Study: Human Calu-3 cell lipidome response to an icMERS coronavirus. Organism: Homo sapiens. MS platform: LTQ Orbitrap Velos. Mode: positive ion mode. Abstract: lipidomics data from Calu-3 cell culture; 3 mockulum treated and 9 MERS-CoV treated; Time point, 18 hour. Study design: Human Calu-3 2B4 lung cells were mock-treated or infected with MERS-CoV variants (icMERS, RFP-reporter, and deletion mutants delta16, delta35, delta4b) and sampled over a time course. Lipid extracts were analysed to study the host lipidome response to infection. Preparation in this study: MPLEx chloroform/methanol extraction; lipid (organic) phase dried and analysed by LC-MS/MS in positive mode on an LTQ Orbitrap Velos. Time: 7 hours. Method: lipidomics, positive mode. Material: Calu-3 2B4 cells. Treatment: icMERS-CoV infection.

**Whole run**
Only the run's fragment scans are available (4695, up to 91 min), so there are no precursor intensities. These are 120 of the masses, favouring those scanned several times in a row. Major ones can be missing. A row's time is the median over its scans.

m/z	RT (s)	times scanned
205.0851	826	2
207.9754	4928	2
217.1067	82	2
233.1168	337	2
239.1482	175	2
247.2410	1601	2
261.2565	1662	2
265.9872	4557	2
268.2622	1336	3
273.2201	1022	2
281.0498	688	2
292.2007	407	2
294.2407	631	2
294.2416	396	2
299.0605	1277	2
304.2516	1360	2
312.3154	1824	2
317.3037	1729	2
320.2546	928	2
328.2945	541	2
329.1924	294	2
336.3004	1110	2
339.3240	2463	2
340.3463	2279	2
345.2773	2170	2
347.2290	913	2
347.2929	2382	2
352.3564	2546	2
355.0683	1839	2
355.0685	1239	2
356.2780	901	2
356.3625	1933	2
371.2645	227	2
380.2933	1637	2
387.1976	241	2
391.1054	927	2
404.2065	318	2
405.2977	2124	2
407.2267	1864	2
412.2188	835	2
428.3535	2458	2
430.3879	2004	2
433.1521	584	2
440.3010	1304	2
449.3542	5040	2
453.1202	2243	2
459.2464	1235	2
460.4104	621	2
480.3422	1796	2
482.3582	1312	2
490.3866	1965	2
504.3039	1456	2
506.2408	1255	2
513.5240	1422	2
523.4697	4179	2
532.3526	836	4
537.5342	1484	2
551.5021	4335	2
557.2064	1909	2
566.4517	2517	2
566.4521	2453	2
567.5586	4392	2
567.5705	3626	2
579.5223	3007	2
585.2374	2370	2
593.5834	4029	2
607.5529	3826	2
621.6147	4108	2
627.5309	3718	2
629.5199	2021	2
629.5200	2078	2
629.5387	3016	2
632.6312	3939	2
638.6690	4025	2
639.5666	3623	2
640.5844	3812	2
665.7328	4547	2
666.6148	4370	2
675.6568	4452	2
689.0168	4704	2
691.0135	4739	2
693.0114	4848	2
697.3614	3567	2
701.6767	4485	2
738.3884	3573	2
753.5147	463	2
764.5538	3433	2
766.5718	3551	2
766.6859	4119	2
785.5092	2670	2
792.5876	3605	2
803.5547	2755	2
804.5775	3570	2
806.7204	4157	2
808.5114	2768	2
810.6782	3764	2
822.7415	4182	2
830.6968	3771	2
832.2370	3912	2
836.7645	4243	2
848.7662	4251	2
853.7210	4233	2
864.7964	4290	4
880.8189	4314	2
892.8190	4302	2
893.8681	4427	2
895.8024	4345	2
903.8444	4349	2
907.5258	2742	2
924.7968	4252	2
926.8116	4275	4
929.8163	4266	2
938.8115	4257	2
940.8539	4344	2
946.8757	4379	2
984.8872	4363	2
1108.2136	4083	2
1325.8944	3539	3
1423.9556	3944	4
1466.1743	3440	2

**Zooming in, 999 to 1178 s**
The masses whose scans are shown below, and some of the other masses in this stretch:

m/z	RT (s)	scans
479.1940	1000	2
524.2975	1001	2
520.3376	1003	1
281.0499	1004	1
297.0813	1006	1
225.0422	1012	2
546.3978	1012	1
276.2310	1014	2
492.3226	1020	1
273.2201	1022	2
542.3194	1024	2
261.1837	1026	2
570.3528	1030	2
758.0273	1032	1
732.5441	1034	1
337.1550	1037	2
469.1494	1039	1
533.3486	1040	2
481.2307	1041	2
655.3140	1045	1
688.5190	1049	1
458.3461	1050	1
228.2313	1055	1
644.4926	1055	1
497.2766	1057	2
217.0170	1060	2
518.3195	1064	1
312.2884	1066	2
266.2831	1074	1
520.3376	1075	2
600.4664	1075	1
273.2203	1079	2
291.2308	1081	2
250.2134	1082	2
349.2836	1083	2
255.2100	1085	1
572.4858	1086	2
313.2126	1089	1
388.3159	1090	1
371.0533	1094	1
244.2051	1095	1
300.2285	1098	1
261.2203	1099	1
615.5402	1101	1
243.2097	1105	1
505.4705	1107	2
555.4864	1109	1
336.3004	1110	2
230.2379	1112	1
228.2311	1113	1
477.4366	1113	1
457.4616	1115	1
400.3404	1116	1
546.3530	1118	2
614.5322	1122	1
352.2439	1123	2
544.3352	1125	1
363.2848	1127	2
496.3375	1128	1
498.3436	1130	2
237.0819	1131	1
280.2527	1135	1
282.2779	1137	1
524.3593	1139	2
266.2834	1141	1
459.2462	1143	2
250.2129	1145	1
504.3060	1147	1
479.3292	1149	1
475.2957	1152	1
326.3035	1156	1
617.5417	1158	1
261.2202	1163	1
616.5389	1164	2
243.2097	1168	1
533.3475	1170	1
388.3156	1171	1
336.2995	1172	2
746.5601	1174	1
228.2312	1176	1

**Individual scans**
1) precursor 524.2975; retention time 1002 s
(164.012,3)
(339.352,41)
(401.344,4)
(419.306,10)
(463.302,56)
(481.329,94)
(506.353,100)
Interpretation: Composition C24H47NO9P+; not identified further. This scan alone may not settle the call.

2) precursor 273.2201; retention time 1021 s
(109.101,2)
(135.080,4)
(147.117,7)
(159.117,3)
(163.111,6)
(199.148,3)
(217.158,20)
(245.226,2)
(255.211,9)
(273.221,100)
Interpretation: Composition C19H29O+; not identified further.
Annotated peaks: 273.221: C19H29O+ precursor | 255.211: C19H27+ loss of H2O | 245.226: C18H29+ loss of CO | 217.158: C15H21O+ loss of C4H8 | 199.148: C15H19+ loss of C4H10O | 163.111: C11H15O+ | 159.117: C12H15+ | 147.117: C11H15+ | 135.080: C9H11O+ | 109.101: C8H13+

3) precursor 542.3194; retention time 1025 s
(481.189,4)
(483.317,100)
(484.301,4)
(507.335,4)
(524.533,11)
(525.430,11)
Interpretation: Composition C26H50NNaO7P+; not identified further. This scan alone may not settle the call.

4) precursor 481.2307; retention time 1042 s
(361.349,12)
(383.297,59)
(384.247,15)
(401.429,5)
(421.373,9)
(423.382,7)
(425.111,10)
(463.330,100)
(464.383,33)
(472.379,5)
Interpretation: Composition C23H39NaO7P+; not identified further. This scan alone may not settle the call. Much of the strong signal is not assigned to this ion.

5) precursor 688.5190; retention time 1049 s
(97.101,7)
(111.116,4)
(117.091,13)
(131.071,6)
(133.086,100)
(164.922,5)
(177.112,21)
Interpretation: [M+NH4]+ of C34H70O12; a weak lead is CCCCCCCCCCCCOCCOCCOCCOCCOCCOCCOCCOCCOCCOCCOCCO or something close to it. Class: Organooxygen compounds.
Annotated peaks: 177.112: C8H17O4+ | 133.086: C6H13O3+ | 131.071: C6H11O3+ | 117.091: C6H13O2+ | 111.116: C8H15+ | 97.101: C7H13+

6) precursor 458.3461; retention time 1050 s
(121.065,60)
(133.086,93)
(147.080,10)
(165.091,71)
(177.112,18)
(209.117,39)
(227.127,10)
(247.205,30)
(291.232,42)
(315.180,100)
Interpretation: Ion C25H48NO6+, likely [M+NH4]+ of C25H44O6; structure open.
Ranked candidates for C25H44O6 [M+NH4]+: CCCCCCC(C)(C)c1ccc(OCCOCCOCCOCCOCCO)cc1, p=0.28 | CCCCCCCCCc1ccc(OCCOCCOCCOCCOCCO)cc1, p=0.14 | other, p=0.58
Annotated peaks: 315.180: C16H27O6+ | 247.205: C17H27O+ | 227.127: C12H19O4+ | 209.117: C12H17O3+ | 165.091: C10H13O2+ | 147.080: C10H11O+ | 121.065: C8H9O+

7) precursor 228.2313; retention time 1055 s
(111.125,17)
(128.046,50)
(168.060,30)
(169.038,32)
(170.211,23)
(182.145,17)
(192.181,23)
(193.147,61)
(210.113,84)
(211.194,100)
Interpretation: Tentative composition C14H30NO+. Much of the strong signal is not assigned to this ion.

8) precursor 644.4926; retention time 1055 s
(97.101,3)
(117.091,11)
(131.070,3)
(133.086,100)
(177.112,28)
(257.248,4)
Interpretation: [M+NH4]+ of C32H66O11; a weak lead is CCCCCCCCCCCCOCCOCCOCCOCCOCCOCCOCCOCCOCCOCCO or something close to it. Class: Organooxygen compounds.
Annotated peaks: 177.112: C8H17O4+ | 133.086: C6H13O3+ | 117.091: C6H13O2+

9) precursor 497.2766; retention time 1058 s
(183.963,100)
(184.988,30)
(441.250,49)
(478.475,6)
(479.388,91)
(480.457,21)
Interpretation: Composition C28H43NaO4P+; not identified further. Another ion of the same compound would help confirm this. Much of the strong signal is not assigned to this ion.

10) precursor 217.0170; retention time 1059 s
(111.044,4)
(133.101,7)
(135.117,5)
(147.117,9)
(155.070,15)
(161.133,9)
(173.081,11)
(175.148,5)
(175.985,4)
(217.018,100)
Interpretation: Low-mass fragments fit 111.044 C6H7O2+. Formula: undetermined. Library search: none.

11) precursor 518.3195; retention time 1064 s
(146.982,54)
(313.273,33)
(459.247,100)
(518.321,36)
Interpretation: Tentatively the lipid LPC 16:0 (C24H50NO7P, [M+Na]+).
Annotated peaks: 518.321: C24H50NNaO7P+ precursor | 459.247: C21H41NaO7P+ loss of C3H9N | 313.273: C19H37O3+ | 146.982: C2H5NaO4P+

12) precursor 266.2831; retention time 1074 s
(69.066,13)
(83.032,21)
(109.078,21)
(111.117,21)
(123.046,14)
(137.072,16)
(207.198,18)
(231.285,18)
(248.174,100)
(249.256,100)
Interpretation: Tentative composition C18H36N+.

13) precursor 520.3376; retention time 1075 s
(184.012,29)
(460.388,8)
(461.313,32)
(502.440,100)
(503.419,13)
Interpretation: Composition C26H51NO7P+; not identified further. This scan alone may not settle the call. Much of the strong signal is not assigned to this ion.

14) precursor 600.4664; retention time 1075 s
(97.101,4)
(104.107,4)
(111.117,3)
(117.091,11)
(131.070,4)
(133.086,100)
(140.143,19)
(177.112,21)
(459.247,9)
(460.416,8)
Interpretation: Likely Polidocanol, CCCCCCCCCCCCOCCOCCOCCOCCOCCOCCOCCOCCOCCO or a close isomer (C30H62O10, [M+NH4]+).
Annotated peaks: 177.112: C8H17O4+ | 133.086: C6H13O3+ | 117.091: C6H13O2+ | 97.101: C7H13+

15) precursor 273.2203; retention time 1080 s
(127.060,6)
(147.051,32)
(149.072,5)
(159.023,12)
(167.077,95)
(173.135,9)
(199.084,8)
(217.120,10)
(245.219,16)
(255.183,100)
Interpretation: Composition C19H29O+; not identified further. This scan alone may not settle the call. Much of the strong signal is not assigned to this ion.

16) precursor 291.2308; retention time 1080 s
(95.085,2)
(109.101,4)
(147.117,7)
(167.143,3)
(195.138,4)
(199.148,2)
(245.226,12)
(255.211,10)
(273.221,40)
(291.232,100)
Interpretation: Ion C19H31O2+, likely [M+H]+ of C19H30O2; structure open.
Annotated peaks: 291.232: C19H31O2+ precursor | 273.221: C19H29O+ loss of H2O | 255.211: C19H27+ loss of 2 H2O | 245.226: C18H29+ loss of CH2O2 | 195.138: C12H19O2+ loss of C7H12 | 167.143: C11H19O+ | 147.117: C11H15+ | 109.101: C8H13+ | 95.085: C7H11+

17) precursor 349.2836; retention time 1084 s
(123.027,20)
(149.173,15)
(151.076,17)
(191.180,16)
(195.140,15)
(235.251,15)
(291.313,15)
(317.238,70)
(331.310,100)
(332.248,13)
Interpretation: Tentative composition C21H37N2O2+. This scan alone may not settle the call.

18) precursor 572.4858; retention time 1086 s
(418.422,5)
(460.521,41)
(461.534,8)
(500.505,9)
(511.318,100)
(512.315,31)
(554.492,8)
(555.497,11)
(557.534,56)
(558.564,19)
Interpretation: Tentative composition C33H66NO6+. Much of the strong signal is not assigned to this ion.

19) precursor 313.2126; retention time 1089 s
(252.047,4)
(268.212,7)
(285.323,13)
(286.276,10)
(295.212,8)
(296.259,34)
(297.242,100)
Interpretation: Composition C19H30NaO2+; not identified further. Another ion of the same compound would help confirm this.

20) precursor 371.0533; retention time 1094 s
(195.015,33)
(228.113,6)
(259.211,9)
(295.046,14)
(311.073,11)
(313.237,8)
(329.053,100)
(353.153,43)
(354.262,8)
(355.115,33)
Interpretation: Likely metal adduct ion. This scan alone may not settle the call.

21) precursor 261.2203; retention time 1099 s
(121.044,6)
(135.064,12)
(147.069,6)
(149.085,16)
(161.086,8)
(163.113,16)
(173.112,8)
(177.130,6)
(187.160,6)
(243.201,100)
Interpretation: Tentative composition C18H29O+. This scan alone may not settle the call. Much of the strong signal is not assigned to this ion.

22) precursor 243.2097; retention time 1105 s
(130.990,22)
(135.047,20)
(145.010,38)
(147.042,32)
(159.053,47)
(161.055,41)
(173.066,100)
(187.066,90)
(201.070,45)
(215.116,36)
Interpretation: Tentative composition C18H27+. Another ion of the same compound would help confirm this. Much of the strong signal is not assigned to this ion.

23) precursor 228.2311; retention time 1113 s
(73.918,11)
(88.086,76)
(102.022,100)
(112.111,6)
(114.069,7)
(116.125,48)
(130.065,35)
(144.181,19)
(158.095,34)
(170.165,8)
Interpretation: Formula: undetermined. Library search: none.

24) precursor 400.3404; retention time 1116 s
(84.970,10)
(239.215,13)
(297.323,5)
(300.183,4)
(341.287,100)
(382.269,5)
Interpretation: Tentative composition C23H46NO4+. Much of the strong signal is not assigned to this ion.

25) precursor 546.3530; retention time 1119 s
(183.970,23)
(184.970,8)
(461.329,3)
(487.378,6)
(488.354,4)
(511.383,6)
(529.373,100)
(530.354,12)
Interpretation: Composition C28H53NO7P+; not identified further. This scan alone may not settle the call. Much of the strong signal is not assigned to this ion.

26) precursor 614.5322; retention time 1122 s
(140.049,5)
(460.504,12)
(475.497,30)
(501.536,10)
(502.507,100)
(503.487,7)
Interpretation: Likely inorganic or metal-containing ion.

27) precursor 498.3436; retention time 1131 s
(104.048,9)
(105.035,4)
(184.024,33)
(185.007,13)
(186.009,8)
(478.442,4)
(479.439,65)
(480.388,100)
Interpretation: Tentative composition C24H51NO7P+. The selected precursor is its M+2 isotope peak.

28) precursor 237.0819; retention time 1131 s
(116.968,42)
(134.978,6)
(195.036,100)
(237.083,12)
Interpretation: Likely inorganic or metal-containing ion.

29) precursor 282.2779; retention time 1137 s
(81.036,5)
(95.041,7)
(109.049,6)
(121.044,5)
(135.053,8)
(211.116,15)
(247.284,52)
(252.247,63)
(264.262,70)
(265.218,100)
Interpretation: Tentative composition C18H36NO+. Much of the strong signal is not assigned to this ion.

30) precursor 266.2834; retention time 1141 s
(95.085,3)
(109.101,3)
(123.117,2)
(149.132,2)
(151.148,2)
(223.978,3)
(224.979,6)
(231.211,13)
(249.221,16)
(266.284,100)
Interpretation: Tentative composition C18H36N+. This scan alone may not settle the call.

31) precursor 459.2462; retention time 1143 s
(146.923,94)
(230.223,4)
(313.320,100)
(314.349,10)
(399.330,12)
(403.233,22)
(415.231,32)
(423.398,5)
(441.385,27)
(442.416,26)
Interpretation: Tentative composition C21H41NaO7P+. This scan alone may not settle the call.

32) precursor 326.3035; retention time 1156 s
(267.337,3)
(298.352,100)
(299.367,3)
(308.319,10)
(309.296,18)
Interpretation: Tentative composition C20H40NO2+. Much of the strong signal is not assigned to this ion.

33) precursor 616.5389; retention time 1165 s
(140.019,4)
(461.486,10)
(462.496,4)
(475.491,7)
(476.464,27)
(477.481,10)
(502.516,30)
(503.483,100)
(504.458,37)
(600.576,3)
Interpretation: Likely inorganic or metal-containing ion. This scan alone may not settle the call.

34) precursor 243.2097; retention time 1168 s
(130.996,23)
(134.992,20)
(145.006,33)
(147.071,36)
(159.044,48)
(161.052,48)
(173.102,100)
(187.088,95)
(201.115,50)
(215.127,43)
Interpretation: Composition C18H27+; not identified further. This scan alone may not settle the call. Much of the strong signal is not assigned to this ion.

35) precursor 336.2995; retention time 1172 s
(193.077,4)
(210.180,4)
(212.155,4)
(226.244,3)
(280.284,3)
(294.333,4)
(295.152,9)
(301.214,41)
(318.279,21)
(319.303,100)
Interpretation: Tentative composition C20H38N3O+. This scan alone may not settle the call. Much of the strong signal is not assigned to this ion.

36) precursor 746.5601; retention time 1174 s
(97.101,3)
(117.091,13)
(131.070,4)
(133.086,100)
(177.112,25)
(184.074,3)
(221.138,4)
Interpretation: [M+NH4]+ of C37H76O13; a weak lead is CCCCCCCCCCCCCOCCOCCOCCOCCOCCOCCOCCOCCOCCOCCOCCOCCO or something close to it.
Ranked candidates for C37H76O13 [M+NH4]+: CCCCCCCCCCCCCOCCOCCOCCOCCOCCOCCOCCOCCOCCOCCOCCOCCO, p=0.35 | CC(C)CCCCCCCCCCOCCOCCOCCOCCOCCOCCOCCOCCOCCOCCOCCOCCO, p=0.06 | other, p=0.59
Annotated peaks: 177.112: C8H17O4+ | 133.086: C6H13O3+ | 131.070: C6H11O3+ | 117.091: C6H13O2+

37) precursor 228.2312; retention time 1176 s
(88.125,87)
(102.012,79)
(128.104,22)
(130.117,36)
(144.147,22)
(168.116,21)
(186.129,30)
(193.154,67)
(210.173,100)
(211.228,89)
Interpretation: Tentative composition C14H30NO+. Much of the strong signal is not assigned to this ion.

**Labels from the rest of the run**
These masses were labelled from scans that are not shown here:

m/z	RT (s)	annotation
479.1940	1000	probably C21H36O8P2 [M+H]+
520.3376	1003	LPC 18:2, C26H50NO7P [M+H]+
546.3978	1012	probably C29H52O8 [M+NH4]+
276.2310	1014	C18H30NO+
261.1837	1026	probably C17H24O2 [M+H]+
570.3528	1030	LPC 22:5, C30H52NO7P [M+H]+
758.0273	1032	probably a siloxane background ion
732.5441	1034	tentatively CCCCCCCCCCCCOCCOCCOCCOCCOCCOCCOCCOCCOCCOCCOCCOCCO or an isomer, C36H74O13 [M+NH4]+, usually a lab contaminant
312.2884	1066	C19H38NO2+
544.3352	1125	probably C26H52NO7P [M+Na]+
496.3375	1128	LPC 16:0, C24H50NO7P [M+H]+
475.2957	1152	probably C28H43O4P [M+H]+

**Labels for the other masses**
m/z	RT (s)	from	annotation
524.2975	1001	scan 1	probably C24H47NO9P+
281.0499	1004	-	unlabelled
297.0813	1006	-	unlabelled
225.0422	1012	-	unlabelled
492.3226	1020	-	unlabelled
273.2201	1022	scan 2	C19H29O+
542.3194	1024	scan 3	probably C26H50NNaO7P+
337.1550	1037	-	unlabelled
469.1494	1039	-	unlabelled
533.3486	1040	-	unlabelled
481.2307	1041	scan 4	probably C23H39NaO7P+ (the spectrum may be mixed)
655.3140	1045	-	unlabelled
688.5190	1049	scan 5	tentatively CCCCCCCCCCCCOCCOCCOCCOCCOCCOCCOCCOCCOCCOCCOCCO or an isomer, C34H70O12 [M+NH4]+, usually a lab contaminant
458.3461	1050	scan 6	probably C25H44O6 [M+NH4]+
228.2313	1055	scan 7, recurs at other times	tentatively C14H30NO+ (the spectrum may be mixed) (perhaps background, or a peak's tail)
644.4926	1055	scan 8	tentatively CCCCCCCCCCCCOCCOCCOCCOCCOCCOCCOCCOCCOCCOCCO or an isomer, C32H66O11 [M+NH4]+, usually a lab contaminant
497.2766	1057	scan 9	probably C28H43NaO4P+ (the spectrum may be mixed)
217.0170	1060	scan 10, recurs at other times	unlabelled (perhaps background, or a peak's tail)
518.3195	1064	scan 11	tentatively LPC 16:0, C24H50NO7P [M+Na]+
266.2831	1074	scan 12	tentatively C18H36N+
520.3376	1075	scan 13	probably C26H51NO7P+ (the spectrum may be mixed)
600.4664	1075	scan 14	likely Polidocanol or an isomer, C30H62O10 [M+NH4]+, usually a lab contaminant
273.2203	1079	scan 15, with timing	probably [M+H-H2O]+ of the molecule that gives 291.2308 (C19H30O2)
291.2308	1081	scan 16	probably C19H30O2 [M+H]+
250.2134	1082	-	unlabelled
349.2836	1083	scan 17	tentatively C21H37N2O2+
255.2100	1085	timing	probably [M+H-2H2O]+ of the molecule that gives 291.2308 (C19H30O2)
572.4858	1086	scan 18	tentatively C33H66NO6+ (the spectrum may be mixed)
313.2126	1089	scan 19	probably C19H30NaO2+
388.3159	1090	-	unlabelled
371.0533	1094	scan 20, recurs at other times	probably a metal adduct ion (perhaps background, or a peak's tail)
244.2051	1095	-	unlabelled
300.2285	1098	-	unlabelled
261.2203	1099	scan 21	tentatively C18H29O+ (the spectrum may be mixed)
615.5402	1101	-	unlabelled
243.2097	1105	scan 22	tentatively C18H27+ (the spectrum may be mixed)
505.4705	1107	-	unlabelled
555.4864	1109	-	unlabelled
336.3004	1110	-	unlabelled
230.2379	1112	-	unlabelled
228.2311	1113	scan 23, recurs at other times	unlabelled (perhaps background, or a peak's tail)
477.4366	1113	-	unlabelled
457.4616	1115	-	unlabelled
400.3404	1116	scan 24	tentatively C23H46NO4+ (the spectrum may be mixed)
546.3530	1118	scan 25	probably C28H53NO7P+ (the spectrum may be mixed)
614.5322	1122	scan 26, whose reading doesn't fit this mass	unlabelled
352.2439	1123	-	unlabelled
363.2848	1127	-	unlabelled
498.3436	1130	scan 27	perhaps an isotope peak of C24H51NO7P+
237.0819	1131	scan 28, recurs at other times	probably an inorganic or metal-containing ion (perhaps background, or a peak's tail)
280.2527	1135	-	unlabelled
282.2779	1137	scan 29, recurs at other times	tentatively C18H36NO+ (the spectrum may be mixed) (perhaps background, or a peak's tail)
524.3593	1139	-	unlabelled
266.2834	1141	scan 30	tentatively C18H36N+
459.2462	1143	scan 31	tentatively C21H41NaO7P+
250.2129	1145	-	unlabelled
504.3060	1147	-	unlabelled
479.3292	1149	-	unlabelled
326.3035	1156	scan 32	tentatively C20H40NO2+ (the spectrum may be mixed)
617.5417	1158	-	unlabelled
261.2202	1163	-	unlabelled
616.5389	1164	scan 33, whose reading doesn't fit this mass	unlabelled
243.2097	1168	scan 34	probably C18H27+ (the spectrum may be mixed)
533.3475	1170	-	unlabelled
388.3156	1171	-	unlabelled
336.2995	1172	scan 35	tentatively C20H38N3O+ (the spectrum may be mixed)
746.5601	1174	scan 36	tentatively CCCCCCCCCCCCCOCCOCCOCCOCCOCCOCCOCCOCCOCCOCCOCCOCCO or an isomer, C37H76O13 [M+NH4]+, usually a lab contaminant
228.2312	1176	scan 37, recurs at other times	tentatively C14H30NO+ (the spectrum may be mixed) (perhaps background, or a peak's tail)

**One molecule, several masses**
- At 1081 s, 3 masses probably come from one molecule, C19H30O2: 291.2308 [M+H]+, 273.2203 [M+H-H2O]+ and 255.2100 [M+H-2H2O]+.